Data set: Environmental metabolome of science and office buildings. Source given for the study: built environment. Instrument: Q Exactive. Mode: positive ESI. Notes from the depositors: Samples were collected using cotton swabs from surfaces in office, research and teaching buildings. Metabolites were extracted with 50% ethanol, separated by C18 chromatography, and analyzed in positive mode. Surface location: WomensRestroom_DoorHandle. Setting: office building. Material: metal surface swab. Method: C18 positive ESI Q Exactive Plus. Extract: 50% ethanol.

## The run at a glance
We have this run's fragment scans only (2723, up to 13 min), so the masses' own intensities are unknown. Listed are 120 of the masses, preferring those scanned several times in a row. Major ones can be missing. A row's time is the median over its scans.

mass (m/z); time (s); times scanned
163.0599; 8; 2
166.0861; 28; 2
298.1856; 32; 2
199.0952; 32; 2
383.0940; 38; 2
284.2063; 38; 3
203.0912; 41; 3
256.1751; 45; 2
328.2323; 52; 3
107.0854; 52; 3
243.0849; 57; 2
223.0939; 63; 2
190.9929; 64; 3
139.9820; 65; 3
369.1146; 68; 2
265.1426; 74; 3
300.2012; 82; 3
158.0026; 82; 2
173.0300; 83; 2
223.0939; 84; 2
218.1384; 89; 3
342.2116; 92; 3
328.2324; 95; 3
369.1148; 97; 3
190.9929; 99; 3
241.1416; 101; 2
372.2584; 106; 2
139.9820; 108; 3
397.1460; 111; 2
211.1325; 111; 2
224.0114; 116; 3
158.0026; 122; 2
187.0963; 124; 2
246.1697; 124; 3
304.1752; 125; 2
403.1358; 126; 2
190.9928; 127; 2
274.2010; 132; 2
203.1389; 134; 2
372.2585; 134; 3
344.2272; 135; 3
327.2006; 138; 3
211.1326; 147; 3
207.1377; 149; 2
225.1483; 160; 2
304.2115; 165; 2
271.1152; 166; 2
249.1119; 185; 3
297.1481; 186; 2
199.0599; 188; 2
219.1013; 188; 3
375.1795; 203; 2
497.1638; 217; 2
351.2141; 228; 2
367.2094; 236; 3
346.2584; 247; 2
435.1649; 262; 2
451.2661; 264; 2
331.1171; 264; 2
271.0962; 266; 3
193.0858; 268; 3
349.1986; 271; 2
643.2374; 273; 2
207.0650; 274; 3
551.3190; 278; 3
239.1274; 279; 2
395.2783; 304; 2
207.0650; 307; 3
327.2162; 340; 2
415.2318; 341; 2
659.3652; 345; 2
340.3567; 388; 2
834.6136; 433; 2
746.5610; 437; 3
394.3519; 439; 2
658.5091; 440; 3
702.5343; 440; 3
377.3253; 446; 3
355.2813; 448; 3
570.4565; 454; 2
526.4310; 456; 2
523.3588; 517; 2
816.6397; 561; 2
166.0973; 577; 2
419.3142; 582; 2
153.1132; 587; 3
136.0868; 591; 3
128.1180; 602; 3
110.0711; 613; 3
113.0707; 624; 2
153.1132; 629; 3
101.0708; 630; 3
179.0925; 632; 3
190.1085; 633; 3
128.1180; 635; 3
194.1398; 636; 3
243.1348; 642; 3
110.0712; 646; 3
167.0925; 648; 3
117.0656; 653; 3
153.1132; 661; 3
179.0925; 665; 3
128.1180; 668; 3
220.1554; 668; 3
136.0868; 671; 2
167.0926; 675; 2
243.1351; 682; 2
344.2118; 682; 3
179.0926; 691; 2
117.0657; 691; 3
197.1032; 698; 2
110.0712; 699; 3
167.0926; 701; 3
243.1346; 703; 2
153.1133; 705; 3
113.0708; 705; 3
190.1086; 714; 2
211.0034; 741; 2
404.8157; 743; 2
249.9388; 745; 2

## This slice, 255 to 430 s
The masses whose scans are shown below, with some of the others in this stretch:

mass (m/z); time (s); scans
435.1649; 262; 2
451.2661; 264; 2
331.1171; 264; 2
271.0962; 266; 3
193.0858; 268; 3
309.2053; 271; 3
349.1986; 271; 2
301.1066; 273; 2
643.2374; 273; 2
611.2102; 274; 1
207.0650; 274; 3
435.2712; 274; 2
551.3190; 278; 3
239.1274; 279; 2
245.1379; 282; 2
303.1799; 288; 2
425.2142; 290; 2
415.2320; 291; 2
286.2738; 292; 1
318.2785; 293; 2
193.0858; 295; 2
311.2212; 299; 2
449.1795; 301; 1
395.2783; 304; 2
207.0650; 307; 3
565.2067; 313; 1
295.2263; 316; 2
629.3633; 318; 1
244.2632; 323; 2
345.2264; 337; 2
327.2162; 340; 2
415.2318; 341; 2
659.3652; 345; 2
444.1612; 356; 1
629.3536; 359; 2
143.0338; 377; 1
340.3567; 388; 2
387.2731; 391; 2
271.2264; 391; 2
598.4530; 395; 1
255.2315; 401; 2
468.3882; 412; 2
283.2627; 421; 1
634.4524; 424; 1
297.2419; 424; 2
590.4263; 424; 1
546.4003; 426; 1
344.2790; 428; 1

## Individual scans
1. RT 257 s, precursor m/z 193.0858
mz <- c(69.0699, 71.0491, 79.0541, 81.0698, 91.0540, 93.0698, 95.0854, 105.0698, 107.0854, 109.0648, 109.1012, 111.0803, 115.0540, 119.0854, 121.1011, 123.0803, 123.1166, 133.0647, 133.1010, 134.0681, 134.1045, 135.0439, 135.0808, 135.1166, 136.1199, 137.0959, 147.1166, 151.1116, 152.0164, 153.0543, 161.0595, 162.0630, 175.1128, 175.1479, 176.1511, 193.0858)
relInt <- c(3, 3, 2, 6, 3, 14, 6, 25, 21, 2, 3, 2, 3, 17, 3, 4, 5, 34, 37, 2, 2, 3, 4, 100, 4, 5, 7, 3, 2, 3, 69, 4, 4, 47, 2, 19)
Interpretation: The ion is C11H13O3+.
Annotated peaks: 193.0858 precursor; 161.0595 C10H9O2+ loss of CH4O; 137.0959 C9H13O+ loss of C2O2; 135.0808 C9H11O+ loss of C2H2O2; 133.0647 C9H9O+ loss of C2H4O2; 119.0854 C9H11+ loss of C2H2O3; 107.0854 C8H11+ loss of C3H2O3; 105.0698 C8H9+ loss of C3H4O3; 95.0854 C7H11+ loss of C4H2O3; 93.0698 C7H9+ loss of C4H4O3; 81.0698 C6H9+ loss of C5H4O3

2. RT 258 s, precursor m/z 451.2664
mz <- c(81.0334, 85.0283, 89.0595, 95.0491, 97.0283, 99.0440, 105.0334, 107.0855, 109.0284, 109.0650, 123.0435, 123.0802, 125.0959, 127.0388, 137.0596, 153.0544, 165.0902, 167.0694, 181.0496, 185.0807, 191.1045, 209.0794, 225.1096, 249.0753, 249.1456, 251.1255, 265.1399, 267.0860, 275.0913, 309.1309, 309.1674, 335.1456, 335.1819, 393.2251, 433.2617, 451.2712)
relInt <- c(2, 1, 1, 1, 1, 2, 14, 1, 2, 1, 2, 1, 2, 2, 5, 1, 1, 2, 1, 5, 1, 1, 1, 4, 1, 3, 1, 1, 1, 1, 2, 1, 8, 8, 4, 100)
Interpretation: By mass alone: 153.0544 C8H9O3+, 137.0596 C8H9O2+, 127.0388 C6H7O3+, 125.0959 C8H13O+, 123.0802 C8H11O+, 123.0435 C7H7O2+, 109.0650 C7H9O+, 109.0284 C6H5O2+, 107.0855 C8H11+, 99.0440 C5H7O2+, 97.0283 C5H5O2+, 95.0491 C6H7O+, 89.0595 C4H9O2+, 85.0283 C4H5O2+, 81.0334 C5H5O+. Ranked ion formulas (unconfirmed): C23H40NaO7+, score 0.13.

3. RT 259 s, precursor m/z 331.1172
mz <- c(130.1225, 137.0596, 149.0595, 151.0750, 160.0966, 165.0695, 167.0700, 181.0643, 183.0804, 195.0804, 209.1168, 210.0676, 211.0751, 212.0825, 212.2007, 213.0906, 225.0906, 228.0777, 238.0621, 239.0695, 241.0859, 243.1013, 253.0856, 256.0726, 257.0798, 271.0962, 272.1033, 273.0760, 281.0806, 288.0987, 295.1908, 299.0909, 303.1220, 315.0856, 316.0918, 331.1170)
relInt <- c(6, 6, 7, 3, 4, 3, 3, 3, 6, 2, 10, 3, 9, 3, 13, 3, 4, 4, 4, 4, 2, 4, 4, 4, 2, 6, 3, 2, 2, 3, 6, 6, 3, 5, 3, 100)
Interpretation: Ion C18H19O6+, likely [M+H]+ of C18H18O6; structure open. This scan alone may not settle the call.
Annotated peaks: 331.1170 precursor; 315.0856 C17H15O6+ loss of CH4; 303.1220 C17H19O5+ loss of CO; 299.0909 C17H15O5+ loss of CH4O; 288.0987 C16H16O5+•; 281.0806 C17H13O4+; 273.0760 C15H13O5+ loss of C3H6O; 272.1033 C16H16O4+•; 271.0962 C16H15O4+ loss of C2H4O2; 257.0798 C15H13O4+ loss of C3H6O2; 256.0726 C15H12O4+•; 253.0856 C16H13O3+ loss of C2H6O3; 243.1013 C15H15O3+ loss of C3H4O3; 241.0859 C15H13O3+ loss of C3H6O3; 239.0695 C15H11O3+ loss of C3H8O3; 238.0621 C15H10O3+•; 228.0777 C14H12O3+•; 225.0906 C15H13O2+ loss of C3H6O4; 213.0906 C14H13O2+ loss of C4H6O4; 212.0825 C14H12O2+•; 211.0751 C14H11O2+ loss of C4H8O4; 210.0676 C14H10O2+•; 195.0804 C14H11O+ loss of C4H8O5; 183.0804 C13H11O+ loss of C5H8O5; 181.0643 C13H9O+ loss of C5H10O5; 167.0700 C9H11O3+ loss of C9H8O3; 165.0695 C13H9+ loss of C5H10O6; 151.0750 C9H11O2+ loss of C9H8O4; 149.0595 C9H9O2+ loss of C9H10O4; 137.0596 C8H9O2+ loss of C10H10O4

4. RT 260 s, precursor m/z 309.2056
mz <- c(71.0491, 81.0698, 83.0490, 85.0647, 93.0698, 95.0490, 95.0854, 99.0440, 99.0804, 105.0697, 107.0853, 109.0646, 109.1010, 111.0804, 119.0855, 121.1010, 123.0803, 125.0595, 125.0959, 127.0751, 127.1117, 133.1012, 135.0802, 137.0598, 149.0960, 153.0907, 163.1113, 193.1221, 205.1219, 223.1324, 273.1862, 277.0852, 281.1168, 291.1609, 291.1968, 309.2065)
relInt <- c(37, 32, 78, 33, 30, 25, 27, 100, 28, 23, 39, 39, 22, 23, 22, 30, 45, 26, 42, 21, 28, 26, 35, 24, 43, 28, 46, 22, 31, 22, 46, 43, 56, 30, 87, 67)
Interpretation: Ion C18H29O4+, likely [M+H]+ of C18H28O4; structure open.
Annotated peaks: 309.2065 precursor; 223.1324 C13H19O3+ loss of C5H10O; 205.1219 C13H17O2+ loss of C5H12O2; 193.1221 C12H17O2+ loss of C6H12O2; 163.1113 C11H15O+ loss of C7H14O3; 153.0907 C9H13O2+ loss of C9H16O2; 149.0960 C10H13O+ loss of C8H16O3; 137.0598 C8H9O2+ loss of C10H20O2; 135.0802 C9H11O+ loss of C9H18O3; 133.1012 C10H13+ loss of C8H16O4; 127.1117 C8H15O+ loss of C10H14O3; 127.0751 C7H11O2+ loss of C11H18O2; 125.0959 C8H13O+ loss of C10H16O3; 125.0595 C7H9O2+ loss of C11H20O2; 123.0803 C8H11O+ loss of C10H18O3; 121.1010 C9H13+ loss of C9H16O4; 119.0855 C9H11+ loss of C9H18O4; 111.0804 C7H11O+ loss of C11H18O3; 109.1010 C8H13+; 109.0646 C7H9O+; 107.0853 C8H11+; 105.0697 C8H9+; 99.0804 C6H11O+; 99.0440 C5H7O2+; 95.0854 C7H11+; 95.0490 C6H7O+; 93.0698 C7H9+; 85.0647 C5H9O+; 83.0490 C5H7O+; 81.0698 C6H9+; 71.0491 C4H7O+

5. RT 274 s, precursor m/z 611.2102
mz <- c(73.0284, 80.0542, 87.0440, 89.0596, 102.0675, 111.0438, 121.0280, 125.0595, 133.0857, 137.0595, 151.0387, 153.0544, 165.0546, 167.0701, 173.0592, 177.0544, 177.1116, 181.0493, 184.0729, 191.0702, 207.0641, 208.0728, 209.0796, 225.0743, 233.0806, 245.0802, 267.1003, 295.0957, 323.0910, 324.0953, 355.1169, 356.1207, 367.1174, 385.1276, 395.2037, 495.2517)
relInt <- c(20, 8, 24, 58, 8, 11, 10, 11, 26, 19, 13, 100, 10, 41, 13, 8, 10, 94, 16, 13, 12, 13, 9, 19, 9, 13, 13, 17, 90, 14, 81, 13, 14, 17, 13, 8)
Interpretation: Ion C32H35O12+, likely [M+H]+ of C32H34O12; structure open.
Annotated peaks: 385.1276 C21H21O7+; 367.1174 C21H19O6+; 355.1169 C20H19O6+; 323.0910 C19H15O5+; 295.0957 C18H15O4+; 267.1003 C17H15O3+; 245.0802 C14H13O4+; 233.0806 C13H13O4+; 209.0796 C11H13O4+; 208.0728 C11H12O4+•; 207.0641 C11H11O4+; 191.0702 C11H11O3+; 181.0493 C9H9O4+; 177.1116 C8H17O4+; 177.0544 C10H9O3+; 173.0592 C11H9O2+; 167.0701 C9H11O3+; 165.0546 C9H9O3+; 153.0544 C8H9O3+; 151.0387 C8H7O3+; 137.0595 C8H9O2+; 133.0857 C6H13O3+; 125.0595 C7H9O2+; 121.0280 C7H5O2+; 111.0438 C6H7O2+; 89.0596 C4H9O2+; 87.0440 C4H7O2+; 73.0284 C3H5O2+

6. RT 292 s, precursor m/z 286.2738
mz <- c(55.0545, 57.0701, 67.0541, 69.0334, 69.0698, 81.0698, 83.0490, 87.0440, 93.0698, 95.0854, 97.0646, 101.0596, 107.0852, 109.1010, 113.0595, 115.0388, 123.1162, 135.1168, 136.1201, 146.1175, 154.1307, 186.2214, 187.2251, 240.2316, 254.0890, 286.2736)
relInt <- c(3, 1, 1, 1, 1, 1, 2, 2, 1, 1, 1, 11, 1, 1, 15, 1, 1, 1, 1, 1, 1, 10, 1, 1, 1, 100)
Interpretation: Ion C17H36NO2+, likely [M]+ of C17H36NO2; structure open.
Annotated peaks: 286.2736 precursor; 240.2316 C15H30NO+ loss of C2H6O; 186.2214 C12H28N+ loss of C5H8O2; 146.1175 C7H16NO2+ loss of C10H20; 135.1168 C10H15+; 113.0595 C6H9O2+; 101.0596 C5H9O2+ loss of C12H27N; 97.0646 C6H9O+; 95.0854 C7H11+; 87.0440 C4H7O2+ loss of C13H29N; 83.0490 C5H7O+; 81.0698 C6H9+; 69.0698 C5H9+; 69.0334 C4H5O+; 57.0701 C4H9+; 55.0545 C4H7+
Structure candidates for C17H36NO2 [M]+, most likely first: CCCCCCCCCC[N+](C)(C)CCCCC(=O)O (in silico), p=0.19; none of these, p=0.81

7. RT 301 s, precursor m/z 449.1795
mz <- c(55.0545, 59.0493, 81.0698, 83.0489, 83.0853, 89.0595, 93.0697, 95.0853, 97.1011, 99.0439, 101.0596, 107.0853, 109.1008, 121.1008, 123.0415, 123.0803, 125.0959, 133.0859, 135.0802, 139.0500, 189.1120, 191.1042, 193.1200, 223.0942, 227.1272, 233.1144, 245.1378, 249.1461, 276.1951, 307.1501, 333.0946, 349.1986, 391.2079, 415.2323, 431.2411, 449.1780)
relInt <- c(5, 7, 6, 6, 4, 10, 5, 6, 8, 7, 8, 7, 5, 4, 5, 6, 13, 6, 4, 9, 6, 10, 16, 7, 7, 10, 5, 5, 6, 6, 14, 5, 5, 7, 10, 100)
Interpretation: By mass alone: 139.0500 C6H7N2O2+, 135.0802 C9H11O+, 133.0859 C6H13O3+, 125.0959 C8H13O+, 123.0803 C8H11O+, 121.1008 C9H13+, 109.1008 C8H13+, 107.0853 C8H11+, 101.0596 C5H9O2+, 99.0439 C5H7O2+, 97.1011 C7H13+, 95.0853 C7H11+, 93.0697 C7H9+, 89.0595 C4H9O2+, 83.0853 C6H11+, 83.0489 C5H7O+, 81.0698 C6H9+, 59.0493 C3H7O+, 55.0545 C4H7+. Commonly read as 133.0859 (polyethylene glycol unit), 89.0595 (polyethylene glycol unit), though other structures fit.

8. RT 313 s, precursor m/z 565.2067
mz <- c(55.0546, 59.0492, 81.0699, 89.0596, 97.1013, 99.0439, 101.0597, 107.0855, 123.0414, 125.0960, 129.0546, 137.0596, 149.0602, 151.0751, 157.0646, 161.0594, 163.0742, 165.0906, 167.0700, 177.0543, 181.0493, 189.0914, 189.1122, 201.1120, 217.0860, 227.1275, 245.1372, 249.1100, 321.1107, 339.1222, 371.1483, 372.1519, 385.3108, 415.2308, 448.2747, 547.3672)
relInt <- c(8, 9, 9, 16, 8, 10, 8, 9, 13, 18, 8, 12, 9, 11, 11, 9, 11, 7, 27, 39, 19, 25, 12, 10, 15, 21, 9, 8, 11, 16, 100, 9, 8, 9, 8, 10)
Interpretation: Ranked ion formulas (unconfirmed): C31H33O10+, score 0.73. The first would be C31H32O10 as [M+H]+. Under C31H33O10+: fragment formulas: 371.1483 C21H23O6+, 339.1222 C20H19O5+, 321.1107 C20H17O4+, 245.1372 C12H21O5+, 227.1275 C12H19O4+, 217.0860 C13H13O3+, 201.1120 C10H17O4+, 189.1122 C9H17O4+, 189.0914 C12H13O2+, 181.0493 C9H9O4+, 177.0543 C10H9O3+, 167.0700 C9H11O3+, 165.0906 C10H13O2+, 163.0742 C10H11O2+, 161.0594 C10H9O2+, 157.0646 C11H9O+, 151.0751 C9H11O2+, 149.0602 C9H9O2+, 137.0596 C8H9O2+, 129.0546 C6H9O3+, 125.0960 C8H13O+, 107.0855 C8H11+, 101.0597 C5H9O2+, 99.0439 C5H7O2+, 97.1013 C7H13+, 89.0596 C4H9O2+, 81.0699 C6H9+, 59.0492 C3H7O+, 55.0546 C4H7+.

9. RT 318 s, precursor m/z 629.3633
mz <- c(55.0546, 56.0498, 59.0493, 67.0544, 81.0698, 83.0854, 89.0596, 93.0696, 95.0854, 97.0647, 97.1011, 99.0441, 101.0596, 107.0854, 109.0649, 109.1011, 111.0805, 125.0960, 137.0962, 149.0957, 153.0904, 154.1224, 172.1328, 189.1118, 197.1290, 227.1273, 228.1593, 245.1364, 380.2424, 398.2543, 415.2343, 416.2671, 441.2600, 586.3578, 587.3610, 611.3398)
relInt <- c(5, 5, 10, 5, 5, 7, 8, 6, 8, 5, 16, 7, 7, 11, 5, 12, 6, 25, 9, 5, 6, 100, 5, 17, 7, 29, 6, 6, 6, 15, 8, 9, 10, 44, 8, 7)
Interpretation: Ion C31H53N2O11+, likely [M+H]+ of C31H52N2O11; structure open. This scan alone may not settle the call.
Annotated peaks: 586.3578 C30H52NO10+ loss of HNCO; 441.2600 C22H37N2O7+ loss of C9H16O4; 398.2543 C21H36NO6+; 380.2424 C21H34NO5+; 228.1593 C12H22NO3+; 227.1273 C12H19O4+; 197.1290 C10H17N2O2+; 189.1118 C9H17O4+; 172.1328 C9H18NO2+; 154.1224 C9H16NO+; 153.0904 C9H13O2+; 149.0957 C10H13O+; 137.0962 C9H13O+; 125.0960 C8H13O+; 111.0805 C7H11O+; 109.1011 C8H13+; 109.0649 C7H9O+; 107.0854 C8H11+; 101.0596 C5H9O2+; 99.0441 C5H7O2+; 97.1011 C7H13+; 97.0647 C6H9O+; 95.0854 C7H11+; 93.0696 C7H9+; 89.0596 C4H9O2+; 83.0854 C6H11+; 81.0698 C6H9+; 67.0544 C5H7+; 59.0493 C3H7O+; 56.0498 C3H6N+; 55.0546 C4H7+

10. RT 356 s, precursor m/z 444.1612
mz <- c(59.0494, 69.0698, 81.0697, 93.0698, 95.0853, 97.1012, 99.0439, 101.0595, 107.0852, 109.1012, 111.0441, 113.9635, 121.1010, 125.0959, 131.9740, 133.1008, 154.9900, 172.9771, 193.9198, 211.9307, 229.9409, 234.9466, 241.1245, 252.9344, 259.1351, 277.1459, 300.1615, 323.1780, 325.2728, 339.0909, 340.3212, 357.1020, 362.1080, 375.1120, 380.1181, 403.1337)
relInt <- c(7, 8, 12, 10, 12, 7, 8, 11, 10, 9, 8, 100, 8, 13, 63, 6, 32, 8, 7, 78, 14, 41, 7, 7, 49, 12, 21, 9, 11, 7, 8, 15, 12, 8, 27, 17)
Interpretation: By mass alone: 133.1008 C10H13+, 125.0959 C8H13O+, 121.1010 C9H13+, 111.0441 C6H7O2+, 109.1012 C8H13+, 107.0852 C8H11+, 101.0595 C5H9O2+, 99.0439 C5H7O2+, 97.1012 C7H13+, 95.0853 C7H11+, 93.0698 C7H9+, 81.0697 C6H9+, 69.0698 C5H9+, 59.0494 C3H7O+.

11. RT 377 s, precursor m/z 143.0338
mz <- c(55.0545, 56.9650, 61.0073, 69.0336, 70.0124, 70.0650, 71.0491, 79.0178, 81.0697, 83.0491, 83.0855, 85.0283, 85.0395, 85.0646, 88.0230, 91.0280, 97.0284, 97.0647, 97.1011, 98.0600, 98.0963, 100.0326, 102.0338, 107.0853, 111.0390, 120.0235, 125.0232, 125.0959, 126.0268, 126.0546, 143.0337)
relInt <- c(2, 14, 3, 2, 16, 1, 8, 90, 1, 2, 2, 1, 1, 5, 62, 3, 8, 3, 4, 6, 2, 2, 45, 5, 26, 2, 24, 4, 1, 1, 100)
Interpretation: The ion is C6H7O4+. This scan alone may not settle the call.

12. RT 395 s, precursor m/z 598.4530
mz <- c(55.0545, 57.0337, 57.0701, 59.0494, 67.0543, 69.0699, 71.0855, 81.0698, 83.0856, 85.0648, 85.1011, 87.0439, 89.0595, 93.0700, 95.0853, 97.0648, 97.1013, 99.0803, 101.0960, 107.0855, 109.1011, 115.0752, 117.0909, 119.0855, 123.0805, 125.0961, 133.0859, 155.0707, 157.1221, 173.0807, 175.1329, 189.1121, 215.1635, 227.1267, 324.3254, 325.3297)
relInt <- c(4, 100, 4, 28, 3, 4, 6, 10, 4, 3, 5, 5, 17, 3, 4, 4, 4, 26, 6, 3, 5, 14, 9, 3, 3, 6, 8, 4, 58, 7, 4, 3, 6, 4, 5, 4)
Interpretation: Ion C30H64NO10+, likely [M+NH4]+ of C30H60O10; structure open.
Annotated peaks: 324.3254 C21H42NO+; 215.1635 C12H23O3+; 175.1329 C9H19O3+; 173.0807 C8H13O4+; 157.1221 C9H17O2+; 133.0859 C6H13O3+; 125.0961 C8H13O+; 117.0909 C6H13O2+; 115.0752 C6H11O2+; 109.1011 C8H13+; 101.0960 C6H13O+; 99.0803 C6H11O+; 95.0853 C7H11+; 89.0595 C4H9O2+; 87.0439 C4H7O2+; 85.1011 C6H13+; 81.0698 C6H9+; 71.0855 C5H11+; 69.0699 C5H9+; 59.0494 C3H7O+; 57.0701 C4H9+; 57.0337 C3H5O+
Structure candidates for C30H60O10 [M+NH4]+, most likely first: C=CCOCC(C)OCC(C)OCC(C)OCC(C)OCC(C)OCC(C)OCC(C)OCC(C)OCC(C)O (in silico), p=0.07; C=CCOC(C)COC(C)COC(C)COC(C)COC(C)COC(C)COC(C)COC(C)COC(C)CO (in silico), p=0.04; none of these, p=0.89

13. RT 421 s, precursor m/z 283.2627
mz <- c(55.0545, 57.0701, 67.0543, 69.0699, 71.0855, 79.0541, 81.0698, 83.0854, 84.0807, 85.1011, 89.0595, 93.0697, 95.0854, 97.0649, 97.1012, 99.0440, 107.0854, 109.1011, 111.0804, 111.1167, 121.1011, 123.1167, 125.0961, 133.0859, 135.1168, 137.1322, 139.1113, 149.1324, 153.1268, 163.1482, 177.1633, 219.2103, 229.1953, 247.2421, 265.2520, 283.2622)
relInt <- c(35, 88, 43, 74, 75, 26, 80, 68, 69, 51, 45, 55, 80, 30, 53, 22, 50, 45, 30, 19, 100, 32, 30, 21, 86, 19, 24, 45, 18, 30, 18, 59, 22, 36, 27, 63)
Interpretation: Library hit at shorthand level: FA 18:1 | C18H34O2 | [M+H]+. Double-bond position and branching are not determined.
Annotated peaks: 283.2622 precursor; 265.2520 C18H33O+ loss of H2O; 247.2421 C18H31+ loss of 2 H2O; 219.2103 C16H27+; 149.1324 C11H17+; 139.1113 C9H15O+ loss of C9H20O; 137.1322 C10H17+ loss of C8H18O2; 135.1168 C10H15+; 125.0961 C8H13O+ loss of C10H22O; 123.1167 C9H15+ loss of C9H20O2; 121.1011 C9H13+; 111.1167 C8H15+ loss of C10H20O2; 111.0804 C7H11O+ loss of C11H24O; 109.1011 C8H13+ loss of C10H22O2; 107.0854 C8H11+; 97.1012 C7H13+ loss of C11H22O2; 97.0649 C6H9O+ loss of C12H26O; 95.0854 C7H11+ loss of C11H24O2; 93.0697 C7H9+; 85.1011 C6H13+ loss of C12H22O2; 83.0854 C6H11+; 81.0698 C6H9+; 79.0541 C6H7+; 71.0855 C5H11+; 69.0699 C5H9+; 67.0543 C5H7+; 57.0701 C4H9+; 55.0545 C4H7+

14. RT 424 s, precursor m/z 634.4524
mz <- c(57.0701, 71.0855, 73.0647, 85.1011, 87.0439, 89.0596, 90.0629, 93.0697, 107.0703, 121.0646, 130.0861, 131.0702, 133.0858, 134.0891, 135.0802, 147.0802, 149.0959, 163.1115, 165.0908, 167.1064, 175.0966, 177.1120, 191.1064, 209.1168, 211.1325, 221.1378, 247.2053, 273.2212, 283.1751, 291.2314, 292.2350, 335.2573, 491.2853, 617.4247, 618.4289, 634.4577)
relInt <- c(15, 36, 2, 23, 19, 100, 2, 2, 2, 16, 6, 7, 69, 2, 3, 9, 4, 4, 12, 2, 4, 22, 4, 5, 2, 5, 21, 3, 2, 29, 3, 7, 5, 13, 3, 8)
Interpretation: The ion is C33H64NO10+.
Annotated peaks: 634.4577 precursor; 617.4247 C33H61O10+ loss of NH3; 491.2853 C24H43O10+ loss of C9H21N; 335.2573 C21H35O3+; 291.2314 C19H31O2+; 247.2053 C17H27O+; 221.1378 C10H21O5+; 209.1168 C12H17O3+; 177.1120 C8H17O4+; 165.0908 C10H13O2+; 149.0959 C10H13O+; 147.0802 C10H11O+; 133.0858 C6H13O3+; 131.0702 C6H11O3+; 121.0646 C8H9O+; 89.0596 C4H9O2+; 87.0439 C4H7O2+; 85.1011 C6H13+; 71.0855 C5H11+; 57.0701 C4H9+

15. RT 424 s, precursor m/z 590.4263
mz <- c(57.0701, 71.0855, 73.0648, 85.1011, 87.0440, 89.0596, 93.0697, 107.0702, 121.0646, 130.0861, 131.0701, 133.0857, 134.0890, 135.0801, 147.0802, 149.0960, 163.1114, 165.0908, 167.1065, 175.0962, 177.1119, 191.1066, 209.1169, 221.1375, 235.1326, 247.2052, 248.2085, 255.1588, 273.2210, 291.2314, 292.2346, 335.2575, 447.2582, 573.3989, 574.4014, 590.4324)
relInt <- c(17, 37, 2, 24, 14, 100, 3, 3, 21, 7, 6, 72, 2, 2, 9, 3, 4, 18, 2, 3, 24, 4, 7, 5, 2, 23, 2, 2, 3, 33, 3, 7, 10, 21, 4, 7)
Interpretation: The ion is C31H60NO9+.
Annotated peaks: 590.4324 precursor; 573.3989 C31H57O9+ loss of NH3; 447.2582 C22H39O9+ loss of C9H21N; 291.2314 C19H31O2+; 247.2052 C17H27O+; 209.1169 C12H17O3+; 165.0908 C10H13O2+; 147.0802 C10H11O+; 131.0701 C6H11O3+; 121.0646 C8H9O+; 87.0440 C4H7O2+; 85.1011 C6H13+; 71.0855 C5H11+; 57.0701 C4H9+

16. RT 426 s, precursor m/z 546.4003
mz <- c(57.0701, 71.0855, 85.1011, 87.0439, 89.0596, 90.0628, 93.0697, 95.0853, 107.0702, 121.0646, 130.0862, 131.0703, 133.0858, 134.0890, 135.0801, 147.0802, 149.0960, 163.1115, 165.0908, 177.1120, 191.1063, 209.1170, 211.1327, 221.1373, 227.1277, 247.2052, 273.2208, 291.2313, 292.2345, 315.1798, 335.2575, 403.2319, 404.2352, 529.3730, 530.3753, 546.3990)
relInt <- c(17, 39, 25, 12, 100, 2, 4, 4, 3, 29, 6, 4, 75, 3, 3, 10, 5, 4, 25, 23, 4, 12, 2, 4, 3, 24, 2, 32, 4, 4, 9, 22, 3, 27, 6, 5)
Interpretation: The ion is C29H56NO8+.
Annotated peaks: 546.3990 precursor; 529.3730 C29H53O8+ loss of NH3; 403.2319 C20H35O8+ loss of C9H21N; 291.2313 C19H31O2+; 247.2052 C17H27O+; 209.1170 C12H17O3+; 165.0908 C10H13O2+; 149.0960 C10H13O+; 147.0802 C10H11O+; 121.0646 C8H9O+; 95.0853 C7H11+; 87.0439 C4H7O2+; 85.1011 C6H13+; 71.0855 C5H11+; 57.0701 C4H9+

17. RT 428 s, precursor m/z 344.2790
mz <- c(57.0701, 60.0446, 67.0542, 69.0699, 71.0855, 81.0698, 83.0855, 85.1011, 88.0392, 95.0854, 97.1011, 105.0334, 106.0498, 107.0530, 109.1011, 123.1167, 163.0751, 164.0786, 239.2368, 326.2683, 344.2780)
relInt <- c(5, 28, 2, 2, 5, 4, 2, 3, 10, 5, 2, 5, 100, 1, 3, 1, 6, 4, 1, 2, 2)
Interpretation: Level 2: Ser-C16:0 | C19H37NO4 | [M+H]+ | C(O)C(NC(=O)CCCCCCCCCCCCCCC)C(=O)O The spectrum does not place double bonds or branches.
Annotated peaks: 344.2780 precursor; 123.1167 C9H15+; 109.1011 C8H13+; 106.0498 C3H8NO3+; 97.1011 C7H13+; 95.0854 C7H11+; 88.0392 C3H6NO2+; 85.1011 C6H13+; 83.0855 C6H11+; 81.0698 C6H9+; 71.0855 C5H11+; 69.0699 C5H9+; 67.0542 C5H7+; 60.0446 C2H6NO+; 57.0701 C4H9+

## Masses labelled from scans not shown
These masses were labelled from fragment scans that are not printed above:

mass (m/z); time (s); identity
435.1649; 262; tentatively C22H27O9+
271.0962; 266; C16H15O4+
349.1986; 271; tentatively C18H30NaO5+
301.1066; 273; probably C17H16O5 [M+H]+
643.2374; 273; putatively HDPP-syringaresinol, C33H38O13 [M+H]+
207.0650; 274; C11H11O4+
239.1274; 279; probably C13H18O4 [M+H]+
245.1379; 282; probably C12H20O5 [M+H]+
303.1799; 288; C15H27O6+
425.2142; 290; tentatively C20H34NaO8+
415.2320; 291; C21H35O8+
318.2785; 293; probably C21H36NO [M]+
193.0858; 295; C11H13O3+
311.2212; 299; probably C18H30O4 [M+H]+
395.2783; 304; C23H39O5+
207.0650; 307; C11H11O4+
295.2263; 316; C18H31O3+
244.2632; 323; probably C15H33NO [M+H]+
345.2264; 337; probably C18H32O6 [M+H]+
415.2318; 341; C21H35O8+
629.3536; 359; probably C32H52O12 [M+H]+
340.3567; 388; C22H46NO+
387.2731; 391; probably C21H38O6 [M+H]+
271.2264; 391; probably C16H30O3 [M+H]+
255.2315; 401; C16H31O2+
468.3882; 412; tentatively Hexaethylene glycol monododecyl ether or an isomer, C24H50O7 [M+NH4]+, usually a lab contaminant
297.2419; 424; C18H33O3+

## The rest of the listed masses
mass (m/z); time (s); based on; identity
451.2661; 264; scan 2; unknown
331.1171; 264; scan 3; probably C18H18O6 [M+H]+
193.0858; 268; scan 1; C11H13O3+
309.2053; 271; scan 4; probably C18H28O4 [M+H]+
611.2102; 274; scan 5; probably C32H34O12 [M+H]+
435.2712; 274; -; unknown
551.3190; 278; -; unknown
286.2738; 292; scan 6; probably C17H36NO2 [M]+
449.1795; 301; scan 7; unknown
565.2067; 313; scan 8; unknown
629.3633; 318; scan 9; probably C31H52N2O11 [M+H]+
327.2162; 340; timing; probably [M+H-H2O]+ of the molecule that gives 345.2264 (C18H32O6)
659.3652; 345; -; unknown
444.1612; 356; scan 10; unknown
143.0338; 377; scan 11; probably C6H7O4+
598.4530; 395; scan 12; probably C30H60O10 [M+NH4]+
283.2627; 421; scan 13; putatively FA 18:1, C18H34O2 [M+H]+
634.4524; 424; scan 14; C33H64NO10+, in a PEG-type series, so probably a contaminant
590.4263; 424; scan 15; C31H60NO9+, in a PEG-type series, so probably a contaminant
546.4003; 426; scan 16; C29H56NO8+, in a PEG-type series, so probably a contaminant
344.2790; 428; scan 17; putatively Ser-C16:0 or an isomer, C19H37NO4 [M+H]+

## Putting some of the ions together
- At 337 s, 2 masses probably come from one molecule, C18H32O6: 345.2264 [M+H]+ and 327.2162 [M+H-H2O]+.